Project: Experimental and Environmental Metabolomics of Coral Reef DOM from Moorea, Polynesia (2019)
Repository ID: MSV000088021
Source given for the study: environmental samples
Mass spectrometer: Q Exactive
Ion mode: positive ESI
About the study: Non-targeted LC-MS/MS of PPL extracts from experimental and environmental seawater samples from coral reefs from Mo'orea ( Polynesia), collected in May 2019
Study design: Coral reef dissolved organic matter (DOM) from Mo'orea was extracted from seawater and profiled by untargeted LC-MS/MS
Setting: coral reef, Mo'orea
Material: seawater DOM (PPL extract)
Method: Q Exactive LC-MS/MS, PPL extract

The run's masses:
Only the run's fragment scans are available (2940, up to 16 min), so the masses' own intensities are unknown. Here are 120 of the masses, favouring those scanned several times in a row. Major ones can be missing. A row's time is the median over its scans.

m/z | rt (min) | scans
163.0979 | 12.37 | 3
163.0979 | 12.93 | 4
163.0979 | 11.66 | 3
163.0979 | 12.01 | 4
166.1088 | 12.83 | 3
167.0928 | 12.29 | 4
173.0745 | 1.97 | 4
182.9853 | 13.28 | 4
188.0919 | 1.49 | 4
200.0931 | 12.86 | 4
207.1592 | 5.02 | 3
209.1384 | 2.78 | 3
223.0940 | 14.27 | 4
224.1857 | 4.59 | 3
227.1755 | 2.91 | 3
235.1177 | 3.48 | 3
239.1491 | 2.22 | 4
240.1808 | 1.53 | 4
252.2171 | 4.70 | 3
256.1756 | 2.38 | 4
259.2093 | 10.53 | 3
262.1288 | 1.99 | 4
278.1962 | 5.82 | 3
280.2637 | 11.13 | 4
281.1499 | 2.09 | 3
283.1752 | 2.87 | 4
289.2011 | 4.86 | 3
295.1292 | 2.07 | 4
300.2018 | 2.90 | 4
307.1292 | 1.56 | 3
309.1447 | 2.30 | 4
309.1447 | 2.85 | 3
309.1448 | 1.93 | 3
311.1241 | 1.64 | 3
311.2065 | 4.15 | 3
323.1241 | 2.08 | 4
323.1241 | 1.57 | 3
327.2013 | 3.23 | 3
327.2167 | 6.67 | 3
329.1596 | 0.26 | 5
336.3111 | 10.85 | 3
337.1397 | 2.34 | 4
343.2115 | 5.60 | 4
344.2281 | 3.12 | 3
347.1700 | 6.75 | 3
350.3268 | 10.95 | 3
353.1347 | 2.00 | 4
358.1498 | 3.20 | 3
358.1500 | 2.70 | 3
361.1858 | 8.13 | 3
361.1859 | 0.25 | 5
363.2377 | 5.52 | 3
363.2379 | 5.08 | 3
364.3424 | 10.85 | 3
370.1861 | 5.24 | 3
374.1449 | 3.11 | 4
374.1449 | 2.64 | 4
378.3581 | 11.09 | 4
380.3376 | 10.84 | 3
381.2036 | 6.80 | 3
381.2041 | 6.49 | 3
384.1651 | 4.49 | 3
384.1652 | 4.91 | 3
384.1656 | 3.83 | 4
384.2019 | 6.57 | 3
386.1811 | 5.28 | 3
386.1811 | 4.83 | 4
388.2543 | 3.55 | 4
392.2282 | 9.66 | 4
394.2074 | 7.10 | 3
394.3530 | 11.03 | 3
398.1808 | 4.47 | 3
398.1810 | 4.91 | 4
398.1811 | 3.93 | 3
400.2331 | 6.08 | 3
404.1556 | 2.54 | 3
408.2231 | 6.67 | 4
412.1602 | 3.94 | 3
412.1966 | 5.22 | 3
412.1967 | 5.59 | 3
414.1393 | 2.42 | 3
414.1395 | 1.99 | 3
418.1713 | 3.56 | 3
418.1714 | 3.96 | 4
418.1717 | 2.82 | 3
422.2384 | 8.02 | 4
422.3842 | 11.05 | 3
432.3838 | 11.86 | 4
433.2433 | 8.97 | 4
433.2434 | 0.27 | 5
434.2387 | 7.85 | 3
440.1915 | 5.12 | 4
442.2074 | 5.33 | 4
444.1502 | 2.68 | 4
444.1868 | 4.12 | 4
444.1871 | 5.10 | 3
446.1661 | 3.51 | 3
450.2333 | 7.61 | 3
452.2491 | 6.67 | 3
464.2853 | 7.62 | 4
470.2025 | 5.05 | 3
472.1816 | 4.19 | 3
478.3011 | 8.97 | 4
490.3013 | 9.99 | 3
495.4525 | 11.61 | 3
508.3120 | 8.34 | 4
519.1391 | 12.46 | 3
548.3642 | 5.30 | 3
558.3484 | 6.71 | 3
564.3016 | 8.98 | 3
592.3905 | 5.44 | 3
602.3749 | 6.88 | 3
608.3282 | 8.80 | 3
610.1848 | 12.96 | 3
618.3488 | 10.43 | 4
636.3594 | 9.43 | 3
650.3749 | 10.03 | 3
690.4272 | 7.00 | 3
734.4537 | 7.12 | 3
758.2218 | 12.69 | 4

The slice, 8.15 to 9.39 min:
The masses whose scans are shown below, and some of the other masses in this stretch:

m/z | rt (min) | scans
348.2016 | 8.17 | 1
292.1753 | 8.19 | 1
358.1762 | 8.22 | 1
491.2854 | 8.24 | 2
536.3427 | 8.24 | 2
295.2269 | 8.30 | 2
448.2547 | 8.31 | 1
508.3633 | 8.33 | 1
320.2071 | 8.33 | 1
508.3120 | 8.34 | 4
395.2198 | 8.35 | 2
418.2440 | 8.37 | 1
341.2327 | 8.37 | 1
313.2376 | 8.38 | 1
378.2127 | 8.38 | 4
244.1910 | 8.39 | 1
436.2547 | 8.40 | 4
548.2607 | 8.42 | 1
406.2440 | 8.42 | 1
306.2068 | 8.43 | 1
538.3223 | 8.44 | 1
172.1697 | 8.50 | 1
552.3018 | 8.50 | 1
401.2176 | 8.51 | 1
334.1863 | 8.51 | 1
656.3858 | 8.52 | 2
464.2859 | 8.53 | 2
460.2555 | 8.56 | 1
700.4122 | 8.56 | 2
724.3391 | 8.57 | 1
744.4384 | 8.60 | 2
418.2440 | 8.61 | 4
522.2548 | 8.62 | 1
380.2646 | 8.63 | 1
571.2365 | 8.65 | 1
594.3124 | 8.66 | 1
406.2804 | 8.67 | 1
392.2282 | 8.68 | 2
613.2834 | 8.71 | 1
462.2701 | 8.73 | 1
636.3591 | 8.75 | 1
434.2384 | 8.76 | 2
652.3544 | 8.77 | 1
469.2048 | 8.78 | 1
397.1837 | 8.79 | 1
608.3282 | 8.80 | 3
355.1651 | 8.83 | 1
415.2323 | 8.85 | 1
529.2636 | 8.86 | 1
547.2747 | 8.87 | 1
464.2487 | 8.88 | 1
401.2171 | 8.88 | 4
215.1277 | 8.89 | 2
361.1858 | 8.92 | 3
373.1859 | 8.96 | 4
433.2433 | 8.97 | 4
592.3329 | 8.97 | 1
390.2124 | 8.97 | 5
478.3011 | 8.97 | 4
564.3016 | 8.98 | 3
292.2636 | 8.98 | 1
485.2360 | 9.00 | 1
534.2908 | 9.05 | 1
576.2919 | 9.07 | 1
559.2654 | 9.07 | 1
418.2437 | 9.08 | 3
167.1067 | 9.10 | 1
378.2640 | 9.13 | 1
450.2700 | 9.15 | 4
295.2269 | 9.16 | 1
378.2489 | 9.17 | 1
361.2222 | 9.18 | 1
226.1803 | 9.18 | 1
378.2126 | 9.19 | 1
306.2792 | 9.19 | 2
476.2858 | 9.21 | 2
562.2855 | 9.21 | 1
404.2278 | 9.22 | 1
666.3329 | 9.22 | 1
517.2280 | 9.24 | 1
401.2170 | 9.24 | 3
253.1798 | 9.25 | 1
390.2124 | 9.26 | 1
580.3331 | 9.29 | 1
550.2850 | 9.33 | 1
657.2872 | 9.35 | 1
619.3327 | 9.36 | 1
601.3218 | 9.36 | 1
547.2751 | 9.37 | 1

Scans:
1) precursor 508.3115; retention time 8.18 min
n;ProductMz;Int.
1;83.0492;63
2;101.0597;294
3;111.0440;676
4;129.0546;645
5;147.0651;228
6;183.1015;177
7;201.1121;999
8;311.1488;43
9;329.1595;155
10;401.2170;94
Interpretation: [M+NH4]+ of C24H42O10, probably O=C(CCCCC(=O)OCCCCOC(=O)CCCCC(=O)OCCCCO)OCCCCO. (p = 0.78). Class: Carboxylic acids and derivatives.
Chance of each structure for C24H42O10 [M+NH4]+: O=C(CCCCC(=O)OCCCCOC(=O)CCCCC(=O)OCCCCO)OCCCCO, p=78% | none of these, p=22%
Peaks: m/z 201.1121 C10H17O4+ | m/z 183.1015 C10H15O3+ | m/z 147.0651 C6H11O4+ | m/z 111.0440 C6H7O2+ | m/z 101.0597 C5H9O2+ | m/z 83.0492 C5H7O+

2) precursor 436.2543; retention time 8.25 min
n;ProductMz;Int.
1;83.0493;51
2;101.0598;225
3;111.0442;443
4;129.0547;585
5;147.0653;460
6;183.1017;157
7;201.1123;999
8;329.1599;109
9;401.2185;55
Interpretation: Tentatively (AA-BD)2 linear, O=C(O)CCCCC(=O)OCCCCOC(=O)CCCCC(=O)OCCCCO (C20H34O9, [M+NH4]+). (p = 0.63). Class: Hydroxy acids and derivatives.
Chance of each structure for C20H34O9 [M+NH4]+: (AA-BD)2 linear, O=C(O)CCCCC(=O)OCCCCOC(=O)CCCCC(=O)OCCCCO, p=63% | none of these, p=37%
Peaks: m/z 401.2185 C20H33O8+ | m/z 201.1123 C10H17O4+ | m/z 183.1017 C10H15O3+ | m/z 147.0653 C6H11O4+ | m/z 111.0442 C6H7O2+ | m/z 101.0598 C5H9O2+ | m/z 83.0493 C5H7O+

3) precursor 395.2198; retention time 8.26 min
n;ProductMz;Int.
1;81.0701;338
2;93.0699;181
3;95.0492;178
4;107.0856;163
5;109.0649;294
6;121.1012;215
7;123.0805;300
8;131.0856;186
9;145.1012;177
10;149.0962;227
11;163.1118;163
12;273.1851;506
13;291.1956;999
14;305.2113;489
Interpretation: Best ion formula, uncertain: C19H36ClO6+. This ion alone may not settle the call. (p = 0.71).
Peaks: m/z 305.2113 C19H29O3+ | m/z 291.1956 C18H27O3+ | m/z 273.1851 C18H25O2+ | m/z 163.1118 C11H15O+ | m/z 149.0962 C10H13O+ | m/z 145.1012 C11H13+ | m/z 131.0856 C10H11+ | m/z 123.0805 C8H11O+ | m/z 121.1012 C9H13+ | m/z 109.0649 C7H9O+ | m/z 107.0856 C8H11+ | m/z 95.0492 C6H7O+ | m/z 93.0699 C7H9+ | m/z 81.0701 C6H9+

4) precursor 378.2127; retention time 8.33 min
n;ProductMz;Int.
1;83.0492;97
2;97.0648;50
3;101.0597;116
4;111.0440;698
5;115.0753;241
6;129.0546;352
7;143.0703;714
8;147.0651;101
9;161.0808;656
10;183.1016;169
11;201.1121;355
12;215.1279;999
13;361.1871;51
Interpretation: C17H32NO8+; most likely C17H28O8 as [M+NH4]+. No structure assigned. (p = 1.00). Class: Carboxylic acids and derivatives.
Chance of each structure for C17H28O8 [M+NH4]+: COC(=O)CCCCC(=O)OCCCCOC(=O)CCCCC(=O)O (in silico), p=7% | O=C(O)CCCCCC(=O)OCCCCOC(=O)CCCCC(=O)O (in silico), p=4% | none of these, p=89%
Peaks: m/z 361.1871 C17H29O8+ | m/z 215.1279 C11H19O4+ | m/z 201.1121 C10H17O4+ | m/z 183.1016 C10H15O3+ | m/z 161.0808 C7H13O4+ | m/z 147.0651 C6H11O4+ | m/z 143.0703 C7H11O3+ | m/z 115.0753 C6H11O2+ | m/z 111.0440 C6H7O2+ | m/z 101.0597 C5H9O2+ | m/z 97.0648 C6H9O+ | m/z 83.0492 C5H7O+

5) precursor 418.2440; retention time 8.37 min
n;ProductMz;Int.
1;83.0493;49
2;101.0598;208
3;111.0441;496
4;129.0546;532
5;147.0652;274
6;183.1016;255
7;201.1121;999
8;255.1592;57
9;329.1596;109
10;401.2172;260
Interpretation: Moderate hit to (AA-BD)2 cylic, O=C1CCCCC(=O)OCCCCOC(=O)CCCCC(=O)OCCCCO1; C20H32O8 as [M+NH4]+. The formula is firmer than the structure.
Peaks: m/z 401.2172 C20H33O8+ | m/z 255.1592 C14H23O4+ | m/z 201.1121 C10H17O4+ | m/z 183.1016 C10H15O3+ | m/z 147.0652 C6H11O4+ | m/z 111.0441 C6H7O2+ | m/z 101.0598 C5H9O2+ | m/z 83.0493 C5H7O+

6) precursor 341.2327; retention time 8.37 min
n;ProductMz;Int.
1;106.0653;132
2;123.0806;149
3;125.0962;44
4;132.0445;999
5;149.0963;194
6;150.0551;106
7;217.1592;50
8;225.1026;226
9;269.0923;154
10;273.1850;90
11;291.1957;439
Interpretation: Best ion formula, uncertain: C19H33O5+. Some main peaks are unassigned, so the spectrum may be mixed.

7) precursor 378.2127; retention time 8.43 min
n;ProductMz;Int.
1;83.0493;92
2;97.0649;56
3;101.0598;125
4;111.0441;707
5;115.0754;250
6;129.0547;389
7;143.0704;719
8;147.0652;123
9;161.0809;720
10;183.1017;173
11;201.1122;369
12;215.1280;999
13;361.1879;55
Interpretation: C17H32NO8+; most likely C17H28O8 as [M+NH4]+. No structure assigned. (p = 1.00). Class: Carboxylic acids and derivatives.
Chance of each structure for C17H28O8 [M+NH4]+: COC(=O)CCCCC(=O)OCCCCOC(=O)CCCCC(=O)O (in silico), p=7% | O=C(O)CCCCCC(=O)OCCCCOC(=O)CCCCC(=O)O (in silico), p=4% | none of these, p=89%
Peaks: m/z 215.1280 C11H19O4+ | m/z 201.1122 C10H17O4+ | m/z 183.1017 C10H15O3+ | m/z 161.0809 C7H13O4+ | m/z 147.0652 C6H11O4+ | m/z 143.0704 C7H11O3+ | m/z 115.0754 C6H11O2+ | m/z 111.0441 C6H7O2+ | m/z 101.0598 C5H9O2+ | m/z 97.0649 C6H9O+ | m/z 83.0493 C5H7O+

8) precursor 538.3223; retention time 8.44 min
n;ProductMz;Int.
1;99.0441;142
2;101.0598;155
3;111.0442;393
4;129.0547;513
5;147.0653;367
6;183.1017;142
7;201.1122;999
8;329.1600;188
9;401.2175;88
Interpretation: C25H48NO11+; most likely C25H44O11 as [M+NH4]+. No structure assigned. (p = 0.87).
Peaks: m/z 201.1122 C10H17O4+ | m/z 183.1017 C10H15O3+ | m/z 147.0653 C6H11O4+ | m/z 111.0442 C6H7O2+ | m/z 101.0598 C5H9O2+ | m/z 99.0441 C5H7O2+

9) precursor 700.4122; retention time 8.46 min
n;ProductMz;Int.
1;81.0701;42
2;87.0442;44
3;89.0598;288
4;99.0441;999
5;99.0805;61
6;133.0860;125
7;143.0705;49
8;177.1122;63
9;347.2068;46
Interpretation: C32H62NO15+; most likely C32H58O15 as [M+NH4]+. No structure assigned. (p = 0.99). Class: Carboxylic acids and derivatives.
Peaks: m/z 347.2068 C17H31O7+ | m/z 177.1122 C8H17O4+ | m/z 143.0705 C7H11O3+ | m/z 133.0860 C6H13O3+ | m/z 99.0805 C6H11O+ | m/z 99.0441 C5H7O2+ | m/z 89.0598 C4H9O2+ | m/z 87.0442 C4H7O2+ | m/z 81.0701 C6H9+

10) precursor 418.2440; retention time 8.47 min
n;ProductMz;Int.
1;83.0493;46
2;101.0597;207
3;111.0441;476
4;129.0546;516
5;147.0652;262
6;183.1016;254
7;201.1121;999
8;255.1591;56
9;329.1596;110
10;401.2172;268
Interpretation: [M+NH4]+ of C20H32O8. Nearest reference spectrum (AA-BD)2 cylic, O=C1CCCCC(=O)OCCCCOC(=O)CCCCC(=O)OCCCCO1; the fit is partial, so an isomer is as likely.
Peaks: m/z 401.2172 C20H33O8+ | m/z 255.1591 C14H23O4+ | m/z 201.1121 C10H17O4+ | m/z 183.1016 C10H15O3+ | m/z 147.0652 C6H11O4+ | m/z 111.0441 C6H7O2+ | m/z 101.0597 C5H9O2+ | m/z 83.0493 C5H7O+

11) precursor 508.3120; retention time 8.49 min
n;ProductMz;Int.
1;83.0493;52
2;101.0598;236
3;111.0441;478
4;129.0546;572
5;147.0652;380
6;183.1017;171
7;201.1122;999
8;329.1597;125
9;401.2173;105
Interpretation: [M+NH4]+ of C24H42O10, probably O=C(CCCCC(=O)OCCCCOC(=O)CCCCC(=O)OCCCCO)OCCCCO. (p = 0.78). Class: Carboxylic acids and derivatives.
Chance of each structure for C24H42O10 [M+NH4]+: O=C(CCCCC(=O)OCCCCOC(=O)CCCCC(=O)OCCCCO)OCCCCO, p=78% | none of these, p=22%
Peaks: m/z 201.1122 C10H17O4+ | m/z 183.1017 C10H15O3+ | m/z 147.0652 C6H11O4+ | m/z 111.0441 C6H7O2+ | m/z 101.0598 C5H9O2+ | m/z 83.0493 C5H7O+

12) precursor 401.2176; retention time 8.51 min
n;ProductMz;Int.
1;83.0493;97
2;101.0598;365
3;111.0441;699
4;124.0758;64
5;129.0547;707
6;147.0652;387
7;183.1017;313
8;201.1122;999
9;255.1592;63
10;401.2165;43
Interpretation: Ion formula C20H33O8+; adduct and structure open. (p = 1.00). Class: Carboxylic acids and derivatives.
Peaks: m/z 401.2165 C20H33O8+ (precursor) | m/z 255.1592 C14H23O4+ | m/z 201.1122 C10H17O4+ | m/z 183.1017 C10H15O3+ | m/z 147.0652 C6H11O4+ | m/z 111.0441 C6H7O2+ | m/z 101.0598 C5H9O2+ | m/z 83.0493 C5H7O+

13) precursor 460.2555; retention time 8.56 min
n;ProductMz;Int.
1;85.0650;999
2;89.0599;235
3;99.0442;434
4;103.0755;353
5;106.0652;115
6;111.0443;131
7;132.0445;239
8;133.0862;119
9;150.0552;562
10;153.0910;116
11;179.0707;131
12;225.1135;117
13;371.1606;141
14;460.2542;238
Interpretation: Small ions: 133.0862 C6H13O3+, 111.0443 C6H7O2+, 106.0652 C7H8N+, 103.0755 C5H11O2+, 99.0442 C5H7O2+, 89.0599 C4H9O2+, 85.0650 C5H9O+.

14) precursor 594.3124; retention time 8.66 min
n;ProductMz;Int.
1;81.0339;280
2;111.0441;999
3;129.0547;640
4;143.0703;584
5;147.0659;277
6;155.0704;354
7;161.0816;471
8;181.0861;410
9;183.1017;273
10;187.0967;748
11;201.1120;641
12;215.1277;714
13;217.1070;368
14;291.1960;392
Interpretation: C27H48NO13+; most likely C27H44O13 as [M+NH4]+. No structure assigned. (p = 0.83).
Peaks: m/z 291.1960 C18H27O3+ | m/z 217.1070 C10H17O5+ | m/z 215.1277 C11H19O4+ | m/z 201.1120 C10H17O4+ | m/z 187.0967 C9H15O4+ | m/z 183.1017 C10H15O3+ | m/z 181.0861 C10H13O3+ | m/z 161.0816 C7H13O4+ | m/z 155.0704 C8H11O3+ | m/z 147.0659 C6H11O4+ | m/z 143.0703 C7H11O3+ | m/z 111.0441 C6H7O2+ | m/z 81.0339 C5H5O+

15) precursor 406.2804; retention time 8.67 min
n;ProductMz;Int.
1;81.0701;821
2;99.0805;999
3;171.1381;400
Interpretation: C20H40NO7+; most likely C20H36O7 as [M+NH4]+. No structure assigned. A better scan would help confirm this. (p = 0.91).
Peaks: m/z 171.1381 C10H19O2+ | m/z 99.0805 C6H11O+ | m/z 81.0701 C6H9+

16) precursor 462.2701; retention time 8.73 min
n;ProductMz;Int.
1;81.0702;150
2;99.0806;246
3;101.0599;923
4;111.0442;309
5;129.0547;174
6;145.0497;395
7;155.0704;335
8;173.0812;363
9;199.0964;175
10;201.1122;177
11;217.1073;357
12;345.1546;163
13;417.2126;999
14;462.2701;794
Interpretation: C22H40NO9+; most likely C22H36O9 as [M+NH4]+. No structure assigned. (p = 0.82).
Peaks: m/z 462.2701 C22H40NO9+ (precursor) | m/z 417.2126 C20H33O9+ | m/z 345.1546 C16H25O8+ | m/z 217.1073 C10H17O5+ | m/z 201.1122 C10H17O4+ | m/z 199.0964 C10H15O4+ | m/z 173.0812 C8H13O4+ | m/z 155.0704 C8H11O3+ | m/z 145.0497 C6H9O4+ | m/z 111.0442 C6H7O2+ | m/z 101.0599 C5H9O2+ | m/z 99.0806 C6H11O+ | m/z 81.0702 C6H9+

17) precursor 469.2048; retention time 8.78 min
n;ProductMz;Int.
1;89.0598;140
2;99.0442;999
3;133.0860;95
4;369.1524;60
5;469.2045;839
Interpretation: Best ion formula, uncertain: C21H34NaO10+. This ion alone may not settle the call. (p = 0.79).
Peaks: m/z 469.2045 C21H34NaO10+ (precursor) | m/z 369.1524 C16H26NaO8+ | m/z 133.0860 C6H13O3+ | m/z 99.0442 C5H7O2+ | m/z 89.0598 C4H9O2+

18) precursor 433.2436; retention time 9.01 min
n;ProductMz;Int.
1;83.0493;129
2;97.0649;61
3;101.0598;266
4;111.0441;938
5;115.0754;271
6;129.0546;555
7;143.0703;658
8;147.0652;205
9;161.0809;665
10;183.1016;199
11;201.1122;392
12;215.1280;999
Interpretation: C21H37O9+; most likely C21H36O9 as [M+H]+. No structure assigned. (p = 0.75).
Peaks: m/z 215.1280 C11H19O4+ | m/z 201.1122 C10H17O4+ | m/z 183.1016 C10H15O3+ | m/z 161.0809 C7H13O4+ | m/z 147.0652 C6H11O4+ | m/z 143.0703 C7H11O3+ | m/z 115.0754 C6H11O2+ | m/z 111.0441 C6H7O2+ | m/z 101.0598 C5H9O2+ | m/z 97.0649 C6H9O+ | m/z 83.0493 C5H7O+

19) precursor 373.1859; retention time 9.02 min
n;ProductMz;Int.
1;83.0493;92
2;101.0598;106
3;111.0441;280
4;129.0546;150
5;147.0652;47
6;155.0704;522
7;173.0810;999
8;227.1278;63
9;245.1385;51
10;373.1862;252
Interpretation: Ion formula C18H29O8+; adduct and structure open. (p = 0.92).
Peaks: m/z 373.1862 C18H29O8+ (precursor) | m/z 245.1385 C12H21O5+ | m/z 227.1278 C12H19O4+ | m/z 173.0810 C8H13O4+ | m/z 155.0704 C8H11O3+ | m/z 147.0652 C6H11O4+ | m/z 111.0441 C6H7O2+ | m/z 101.0598 C5H9O2+ | m/z 83.0493 C5H7O+

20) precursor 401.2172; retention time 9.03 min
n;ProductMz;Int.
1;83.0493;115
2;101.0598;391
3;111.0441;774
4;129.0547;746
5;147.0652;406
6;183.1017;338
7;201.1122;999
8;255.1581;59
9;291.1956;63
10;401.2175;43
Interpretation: Ion formula C20H33O8+; adduct and structure open. (p = 1.00). Class: Carboxylic acids and derivatives.
Peaks: m/z 401.2175 C20H33O8+ (precursor) | m/z 291.1956 C18H27O3+ | m/z 201.1122 C10H17O4+ | m/z 183.1017 C10H15O3+ | m/z 147.0652 C6H11O4+ | m/z 111.0441 C6H7O2+ | m/z 101.0598 C5H9O2+ | m/z 83.0493 C5H7O+

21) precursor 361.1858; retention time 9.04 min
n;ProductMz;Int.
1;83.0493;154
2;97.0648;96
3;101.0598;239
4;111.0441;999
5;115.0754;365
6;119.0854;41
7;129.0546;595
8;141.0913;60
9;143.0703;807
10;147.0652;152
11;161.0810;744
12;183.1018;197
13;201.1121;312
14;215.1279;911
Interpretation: C17H29O8+; most likely C17H28O8 as [M+H]+. No structure assigned. (p = 0.97).
Peaks: m/z 215.1279 C11H19O4+ | m/z 201.1121 C10H17O4+ | m/z 183.1018 C10H15O3+ | m/z 161.0810 C7H13O4+ | m/z 147.0652 C6H11O4+ | m/z 143.0703 C7H11O3+ | m/z 141.0913 C8H13O2+ | m/z 119.0854 C9H11+ | m/z 115.0754 C6H11O2+ | m/z 111.0441 C6H7O2+ | m/z 101.0598 C5H9O2+ | m/z 97.0648 C6H9O+ | m/z 83.0493 C5H7O+

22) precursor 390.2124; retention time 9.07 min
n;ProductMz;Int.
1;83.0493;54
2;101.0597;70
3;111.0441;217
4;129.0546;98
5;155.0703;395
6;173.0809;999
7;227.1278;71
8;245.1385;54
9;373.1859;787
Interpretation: C18H32NO8+; most likely C18H28O8 as [M+NH4]+. No structure assigned. (p = 1.00). Class: Carboxylic acids and derivatives.
Chance of each structure for C18H28O8 [M+NH4]+: O=C1CCCCC(=O)OCCOC(=O)CCCCC(=O)OCCCCO1 (in silico), p=11% | none of these, p=89%
Peaks: m/z 373.1859 C18H29O8+ | m/z 245.1385 C12H21O5+ | m/z 227.1278 C12H19O4+ | m/z 173.0809 C8H13O4+ | m/z 155.0703 C8H11O3+ | m/z 111.0441 C6H7O2+ | m/z 101.0597 C5H9O2+ | m/z 83.0493 C5H7O+

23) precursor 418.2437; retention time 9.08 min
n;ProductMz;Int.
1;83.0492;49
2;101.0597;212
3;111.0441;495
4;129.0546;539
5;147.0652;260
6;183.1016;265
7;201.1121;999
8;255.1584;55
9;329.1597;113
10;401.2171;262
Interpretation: Tentative: (AA-BD)2 cylic (C20H32O8, [M+NH4]+), O=C1CCCCC(=O)OCCCCOC(=O)CCCCC(=O)OCCCCO1, or a close isomer.
Peaks: m/z 401.2171 C20H33O8+ | m/z 255.1584 C14H23O4+ | m/z 201.1121 C10H17O4+ | m/z 183.1016 C10H15O3+ | m/z 147.0652 C6H11O4+ | m/z 111.0441 C6H7O2+ | m/z 101.0597 C5H9O2+ | m/z 83.0492 C5H7O+

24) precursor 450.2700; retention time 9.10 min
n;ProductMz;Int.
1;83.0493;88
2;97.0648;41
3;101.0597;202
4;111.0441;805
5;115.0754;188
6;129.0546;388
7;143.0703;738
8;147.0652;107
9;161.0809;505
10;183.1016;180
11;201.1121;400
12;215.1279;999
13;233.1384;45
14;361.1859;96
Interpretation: C21H40NO9+; most likely C21H36O9 as [M+NH4]+. No structure assigned. (p = 0.98).
Peaks: m/z 361.1859 C17H29O8+ | m/z 233.1384 C11H21O5+ | m/z 215.1279 C11H19O4+ | m/z 201.1121 C10H17O4+ | m/z 183.1016 C10H15O3+ | m/z 161.0809 C7H13O4+ | m/z 147.0652 C6H11O4+ | m/z 143.0703 C7H11O3+ | m/z 115.0754 C6H11O2+ | m/z 111.0441 C6H7O2+ | m/z 101.0597 C5H9O2+ | m/z 97.0648 C6H9O+ | m/z 83.0493 C5H7O+

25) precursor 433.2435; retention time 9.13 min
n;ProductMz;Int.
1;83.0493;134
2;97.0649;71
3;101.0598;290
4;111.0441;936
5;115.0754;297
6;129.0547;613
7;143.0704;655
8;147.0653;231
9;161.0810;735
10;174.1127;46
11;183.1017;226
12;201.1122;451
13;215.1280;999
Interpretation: C21H37O9+; most likely C21H36O9 as [M+H]+. No structure assigned. (p = 0.75).
Peaks: m/z 215.1280 C11H19O4+ | m/z 201.1122 C10H17O4+ | m/z 183.1017 C10H15O3+ | m/z 161.0810 C7H13O4+ | m/z 147.0653 C6H11O4+ | m/z 143.0704 C7H11O3+ | m/z 115.0754 C6H11O2+ | m/z 111.0441 C6H7O2+ | m/z 101.0598 C5H9O2+ | m/z 97.0649 C6H9O+ | m/z 83.0493 C5H7O+

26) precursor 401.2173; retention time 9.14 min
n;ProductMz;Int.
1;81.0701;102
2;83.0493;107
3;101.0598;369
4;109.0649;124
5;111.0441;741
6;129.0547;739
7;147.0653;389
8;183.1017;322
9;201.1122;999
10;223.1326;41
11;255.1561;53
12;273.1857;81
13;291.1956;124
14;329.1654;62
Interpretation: Ion formula C20H33O8+; adduct and structure open. (p = 1.00). Class: Carboxylic acids and derivatives.
Peaks: m/z 291.1956 C18H27O3+ | m/z 273.1857 C18H25O2+ | m/z 223.1326 C13H19O3+ | m/z 201.1122 C10H17O4+ | m/z 183.1017 C10H15O3+ | m/z 147.0653 C6H11O4+ | m/z 111.0441 C6H7O2+ | m/z 109.0649 C7H9O+ | m/z 101.0598 C5H9O2+ | m/z 83.0493 C5H7O+ | m/z 81.0701 C6H9+

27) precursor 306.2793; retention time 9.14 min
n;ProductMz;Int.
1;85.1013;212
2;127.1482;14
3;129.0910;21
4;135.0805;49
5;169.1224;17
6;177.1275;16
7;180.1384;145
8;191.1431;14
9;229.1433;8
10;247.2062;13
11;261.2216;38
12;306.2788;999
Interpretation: C20H36NO+; most likely C20H35NO as [M+H]+. No structure assigned. (p = 0.80). Class: Benzene and substituted derivatives.
Peaks: m/z 306.2788 C20H36NO+ (precursor) | m/z 261.2216 C18H29O+ | m/z 247.2062 C17H27O+ | m/z 191.1431 C13H19O+ | m/z 180.1384 C11H18NO+ | m/z 177.1275 C12H17O+ | m/z 135.0805 C9H11O+ | m/z 127.1482 C9H19+ | m/z 85.1013 C6H13+

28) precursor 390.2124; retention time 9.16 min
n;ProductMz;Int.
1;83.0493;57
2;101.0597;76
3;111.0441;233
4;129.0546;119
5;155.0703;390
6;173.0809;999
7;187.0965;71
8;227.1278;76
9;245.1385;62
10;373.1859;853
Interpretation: C18H32NO8+; most likely C18H28O8 as [M+NH4]+. No structure assigned. (p = 1.00). Class: Carboxylic acids and derivatives.
Chance of each structure for C18H28O8 [M+NH4]+: O=C1CCCCC(=O)OCCOC(=O)CCCCC(=O)OCCCCO1 (in silico), p=11% | none of these, p=89%
Peaks: m/z 373.1859 C18H29O8+ | m/z 245.1385 C12H21O5+ | m/z 227.1278 C12H19O4+ | m/z 187.0965 C9H15O4+ | m/z 173.0809 C8H13O4+ | m/z 155.0703 C8H11O3+ | m/z 111.0441 C6H7O2+ | m/z 101.0597 C5H9O2+ | m/z 83.0493 C5H7O+

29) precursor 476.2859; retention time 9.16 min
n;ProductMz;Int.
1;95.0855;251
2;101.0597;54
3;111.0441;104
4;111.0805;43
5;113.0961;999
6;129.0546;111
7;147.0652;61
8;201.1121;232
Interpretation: C23H42NO9+; most likely C23H38O9 as [M+NH4]+. No structure assigned. (p = 0.77).
Peaks: m/z 201.1121 C10H17O4+ | m/z 147.0652 C6H11O4+ | m/z 113.0961 C7H13O+ | m/z 111.0805 C7H11O+ | m/z 111.0441 C6H7O2+ | m/z 101.0597 C5H9O2+ | m/z 95.0855 C7H11+

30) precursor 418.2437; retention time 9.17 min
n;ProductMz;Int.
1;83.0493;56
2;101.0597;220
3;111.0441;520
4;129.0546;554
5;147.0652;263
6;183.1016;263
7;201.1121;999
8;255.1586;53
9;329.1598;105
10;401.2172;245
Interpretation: Formula C20H32O8, ion [M+NH4]+. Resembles (AA-BD)2 cylic (O=C1CCCCC(=O)OCCCCOC(=O)CCCCC(=O)OCCCCO1) but not peak for peak; possibly an isomer.
Peaks: m/z 401.2172 C20H33O8+ | m/z 255.1586 C14H23O4+ | m/z 201.1121 C10H17O4+ | m/z 183.1016 C10H15O3+ | m/z 147.0652 C6H11O4+ | m/z 111.0441 C6H7O2+ | m/z 101.0597 C5H9O2+ | m/z 83.0493 C5H7O+

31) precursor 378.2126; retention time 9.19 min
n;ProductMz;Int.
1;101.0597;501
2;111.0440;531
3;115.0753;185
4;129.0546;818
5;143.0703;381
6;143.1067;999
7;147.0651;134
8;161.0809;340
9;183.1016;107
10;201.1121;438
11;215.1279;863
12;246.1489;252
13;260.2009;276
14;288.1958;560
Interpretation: Ion formula C17H32NO8+; adduct and structure open. (p = 0.99).
Peaks: m/z 246.1489 C15H20NO2+ | m/z 215.1279 C11H19O4+ | m/z 201.1121 C10H17O4+ | m/z 183.1016 C10H15O3+ | m/z 161.0809 C7H13O4+ | m/z 147.0651 C6H11O4+ | m/z 143.1067 C8H15O2+ | m/z 143.0703 C7H11O3+ | m/z 115.0753 C6H11O2+ | m/z 111.0440 C6H7O2+ | m/z 101.0597 C5H9O2+

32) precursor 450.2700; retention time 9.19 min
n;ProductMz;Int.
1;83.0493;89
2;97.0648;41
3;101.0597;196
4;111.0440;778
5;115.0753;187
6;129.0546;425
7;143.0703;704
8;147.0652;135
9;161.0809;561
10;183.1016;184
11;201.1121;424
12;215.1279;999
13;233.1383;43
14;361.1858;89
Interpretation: C21H40NO9+; most likely C21H36O9 as [M+NH4]+. No structure assigned. (p = 0.98).
Peaks: m/z 361.1858 C17H29O8+ | m/z 233.1383 C11H21O5+ | m/z 215.1279 C11H19O4+ | m/z 201.1121 C10H17O4+ | m/z 183.1016 C10H15O3+ | m/z 161.0809 C7H13O4+ | m/z 147.0652 C6H11O4+ | m/z 143.0703 C7H11O3+ | m/z 115.0753 C6H11O2+ | m/z 111.0440 C6H7O2+ | m/z 101.0597 C5H9O2+ | m/z 97.0648 C6H9O+ | m/z 83.0493 C5H7O+

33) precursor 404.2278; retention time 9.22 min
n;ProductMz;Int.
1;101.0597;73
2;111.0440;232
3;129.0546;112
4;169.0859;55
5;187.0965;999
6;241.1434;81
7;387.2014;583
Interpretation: C19H34NO8+; most likely C19H30O8 as [M+NH4]+. No structure assigned. (p = 1.00).
Peaks: m/z 387.2014 C19H31O8+ | m/z 241.1434 C13H21O4+ | m/z 187.0965 C9H15O4+ | m/z 169.0859 C9H13O3+ | m/z 111.0440 C6H7O2+ | m/z 101.0597 C5H9O2+

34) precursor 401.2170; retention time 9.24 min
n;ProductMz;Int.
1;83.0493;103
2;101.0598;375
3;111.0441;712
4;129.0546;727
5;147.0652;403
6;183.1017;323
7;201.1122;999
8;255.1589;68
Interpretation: Ion formula C20H33O8+; adduct and structure open. (p = 1.00). Class: Carboxylic acids and derivatives.
Peaks: m/z 255.1589 C14H23O4+ | m/z 201.1122 C10H17O4+ | m/z 183.1017 C10H15O3+ | m/z 147.0652 C6H11O4+ | m/z 111.0441 C6H7O2+ | m/z 101.0598 C5H9O2+ | m/z 83.0493 C5H7O+

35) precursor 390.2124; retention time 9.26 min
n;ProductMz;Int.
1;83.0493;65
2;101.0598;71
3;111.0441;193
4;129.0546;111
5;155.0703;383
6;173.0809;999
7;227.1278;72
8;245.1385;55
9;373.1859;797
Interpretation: C18H32NO8+; most likely C18H28O8 as [M+NH4]+. No structure assigned. (p = 1.00). Class: Carboxylic acids and derivatives.
Chance of each structure for C18H28O8 [M+NH4]+: O=C1CCCCC(=O)OCCOC(=O)CCCCC(=O)OCCCCO1 (in silico), p=11% | none of these, p=89%
Peaks: m/z 373.1859 C18H29O8+ | m/z 245.1385 C12H21O5+ | m/z 227.1278 C12H19O4+ | m/z 173.0809 C8H13O4+ | m/z 155.0703 C8H11O3+ | m/z 111.0441 C6H7O2+ | m/z 101.0598 C5H9O2+ | m/z 83.0493 C5H7O+

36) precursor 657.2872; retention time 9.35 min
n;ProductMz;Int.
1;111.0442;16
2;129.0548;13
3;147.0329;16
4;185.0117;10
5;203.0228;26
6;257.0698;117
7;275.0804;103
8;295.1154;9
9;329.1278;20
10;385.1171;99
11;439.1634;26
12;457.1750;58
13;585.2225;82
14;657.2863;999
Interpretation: Small ions: 111.0442 C6H7O2+.

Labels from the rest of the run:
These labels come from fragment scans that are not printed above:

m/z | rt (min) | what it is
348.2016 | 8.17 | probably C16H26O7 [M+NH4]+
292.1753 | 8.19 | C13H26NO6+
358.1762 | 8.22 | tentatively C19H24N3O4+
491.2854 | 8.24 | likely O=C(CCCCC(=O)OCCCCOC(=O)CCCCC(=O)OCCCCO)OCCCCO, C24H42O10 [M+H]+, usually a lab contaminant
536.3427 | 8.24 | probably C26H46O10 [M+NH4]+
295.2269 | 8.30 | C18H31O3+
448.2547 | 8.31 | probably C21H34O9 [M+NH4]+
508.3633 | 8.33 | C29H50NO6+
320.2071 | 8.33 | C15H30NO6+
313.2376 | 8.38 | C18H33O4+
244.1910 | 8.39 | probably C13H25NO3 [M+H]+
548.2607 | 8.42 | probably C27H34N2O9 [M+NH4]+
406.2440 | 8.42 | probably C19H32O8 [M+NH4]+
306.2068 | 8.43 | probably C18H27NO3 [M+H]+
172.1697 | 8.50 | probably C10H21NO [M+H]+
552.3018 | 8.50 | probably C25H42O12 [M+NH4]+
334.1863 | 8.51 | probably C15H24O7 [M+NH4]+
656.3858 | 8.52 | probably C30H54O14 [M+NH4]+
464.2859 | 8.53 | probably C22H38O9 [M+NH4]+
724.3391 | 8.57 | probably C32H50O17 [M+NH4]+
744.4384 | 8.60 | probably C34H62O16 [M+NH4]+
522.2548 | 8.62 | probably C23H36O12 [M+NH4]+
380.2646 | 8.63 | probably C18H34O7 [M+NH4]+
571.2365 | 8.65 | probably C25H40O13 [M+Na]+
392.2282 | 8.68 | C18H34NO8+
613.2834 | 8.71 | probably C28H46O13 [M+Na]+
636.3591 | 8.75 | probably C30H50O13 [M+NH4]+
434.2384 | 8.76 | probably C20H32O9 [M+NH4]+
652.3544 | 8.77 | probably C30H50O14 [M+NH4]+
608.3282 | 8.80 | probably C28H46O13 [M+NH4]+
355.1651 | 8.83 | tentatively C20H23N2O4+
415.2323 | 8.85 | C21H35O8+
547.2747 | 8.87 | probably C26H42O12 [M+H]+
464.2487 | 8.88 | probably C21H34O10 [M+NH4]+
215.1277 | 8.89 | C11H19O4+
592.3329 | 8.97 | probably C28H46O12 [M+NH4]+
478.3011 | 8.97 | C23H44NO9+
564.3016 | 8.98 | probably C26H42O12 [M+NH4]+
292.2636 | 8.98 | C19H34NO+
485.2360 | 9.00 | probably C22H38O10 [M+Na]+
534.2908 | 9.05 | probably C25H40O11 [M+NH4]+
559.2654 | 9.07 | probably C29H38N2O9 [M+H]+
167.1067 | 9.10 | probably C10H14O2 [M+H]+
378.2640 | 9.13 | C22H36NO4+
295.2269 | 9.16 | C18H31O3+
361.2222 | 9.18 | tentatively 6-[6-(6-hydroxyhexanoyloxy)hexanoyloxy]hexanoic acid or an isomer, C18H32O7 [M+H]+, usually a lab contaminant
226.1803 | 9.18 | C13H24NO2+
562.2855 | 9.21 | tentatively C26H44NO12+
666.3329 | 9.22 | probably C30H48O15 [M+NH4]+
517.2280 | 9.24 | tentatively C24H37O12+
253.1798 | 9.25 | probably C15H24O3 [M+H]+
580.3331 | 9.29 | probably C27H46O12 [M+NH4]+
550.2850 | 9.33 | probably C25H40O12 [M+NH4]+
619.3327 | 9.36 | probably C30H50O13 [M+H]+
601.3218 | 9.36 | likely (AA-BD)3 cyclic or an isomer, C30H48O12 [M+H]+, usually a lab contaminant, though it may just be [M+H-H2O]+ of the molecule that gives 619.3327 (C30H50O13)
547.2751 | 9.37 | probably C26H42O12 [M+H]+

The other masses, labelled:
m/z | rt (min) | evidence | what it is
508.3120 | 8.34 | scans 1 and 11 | likely O=C(CCCCC(=O)OCCCCOC(=O)CCCCC(=O)OCCCCO)OCCCCO, C24H42O10 [M+NH4]+, usually a lab contaminant
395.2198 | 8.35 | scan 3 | tentatively C19H36ClO6+
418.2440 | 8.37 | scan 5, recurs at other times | tentatively (AA-BD)2 cylic or an isomer, C20H32O8 [M+NH4]+, usually a lab contaminant (perhaps background, or a peak's tail)
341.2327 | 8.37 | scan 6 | tentatively C19H33O5+ (the spectrum may be mixed)
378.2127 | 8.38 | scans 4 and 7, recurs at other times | probably C17H28O8 [M+NH4]+ (perhaps background, or a peak's tail)
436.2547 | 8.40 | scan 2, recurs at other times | tentatively (AA-BD)2 linear, C20H34O9 [M+NH4]+, usually a lab contaminant (perhaps background, or a peak's tail)
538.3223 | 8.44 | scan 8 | probably C25H44O11 [M+NH4]+
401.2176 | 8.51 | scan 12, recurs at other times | C20H33O8+ (perhaps background, or a peak's tail)
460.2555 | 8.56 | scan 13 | unlabelled
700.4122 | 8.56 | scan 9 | probably C32H58O15 [M+NH4]+
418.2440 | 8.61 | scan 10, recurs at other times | tentatively (AA-BD)2 cylic or an isomer, C20H32O8 [M+NH4]+, usually a lab contaminant (perhaps background, or a peak's tail)
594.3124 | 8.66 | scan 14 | probably C27H44O13 [M+NH4]+
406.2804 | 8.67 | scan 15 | probably C20H36O7 [M+NH4]+
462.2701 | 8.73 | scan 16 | probably C22H36O9 [M+NH4]+
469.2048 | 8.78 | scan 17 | tentatively C21H34NaO10+
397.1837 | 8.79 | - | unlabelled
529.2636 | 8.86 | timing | probably [M+H-H2O]+ of the molecule that gives 547.2747 (C26H42O12)
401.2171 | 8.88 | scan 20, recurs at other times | C20H33O8+ (perhaps background, or a peak's tail)
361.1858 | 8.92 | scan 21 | probably C17H28O8 [M+H]+
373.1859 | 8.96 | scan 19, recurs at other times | C18H29O8+ (perhaps background, or a peak's tail)
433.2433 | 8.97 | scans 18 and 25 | probably C21H36O9 [M+H]+
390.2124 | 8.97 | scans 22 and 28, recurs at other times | probably C18H28O8 [M+NH4]+ (perhaps background, or a peak's tail)
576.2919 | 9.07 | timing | probably [M+NH4]+ of the molecule that gives 559.2654 (C29H38N2O9)
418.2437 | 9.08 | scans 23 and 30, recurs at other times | tentatively (AA-BD)2 cylic or an isomer, C20H32O8 [M+NH4]+, usually a lab contaminant (perhaps background, or a peak's tail)
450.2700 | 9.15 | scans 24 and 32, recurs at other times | probably C21H36O9 [M+NH4]+ (perhaps background, or a peak's tail)
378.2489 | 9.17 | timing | probably [M+NH4]+ of the molecule that gives 361.2222 (C18H32O7), usually a lab contaminant
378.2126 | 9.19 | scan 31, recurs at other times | C17H32NO8+ (perhaps background, or a peak's tail)
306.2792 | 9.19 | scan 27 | probably C20H35NO [M+H]+
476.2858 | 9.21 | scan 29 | probably C23H38O9 [M+NH4]+
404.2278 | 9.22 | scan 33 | probably C19H30O8 [M+NH4]+
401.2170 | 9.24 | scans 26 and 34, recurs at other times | C20H33O8+ (perhaps background, or a peak's tail)
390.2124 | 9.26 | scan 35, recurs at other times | probably C18H28O8 [M+NH4]+ (perhaps background, or a peak's tail)
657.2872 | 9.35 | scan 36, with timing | probably [M+K]+ of the molecule that gives 619.3327 (C30H50O13)

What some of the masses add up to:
- At 8.87 min, 2 masses probably come from one molecule, C26H42O12: 547.2747 [M+H]+ and 529.2636 [M+H-H2O]+.
- At 9.07 min, 2 masses probably come from one molecule, C29H38N2O9: 559.2654 [M+H]+ and 576.2919 [M+NH4]+.
- At 9.18 min, 2 masses probably come from one molecule, tentatively 6-[6-(6-hydroxyhexanoyloxy)hexanoyloxy]hexanoic acid or an isomer (C18H32O7), usually a lab contaminant: 361.2222 [M+H]+ and 378.2489 [M+NH4]+.
- At 9.36 min, 2 masses probably come from one molecule, C30H50O13: 619.3327 [M+H]+ and 657.2872 [M+K]+.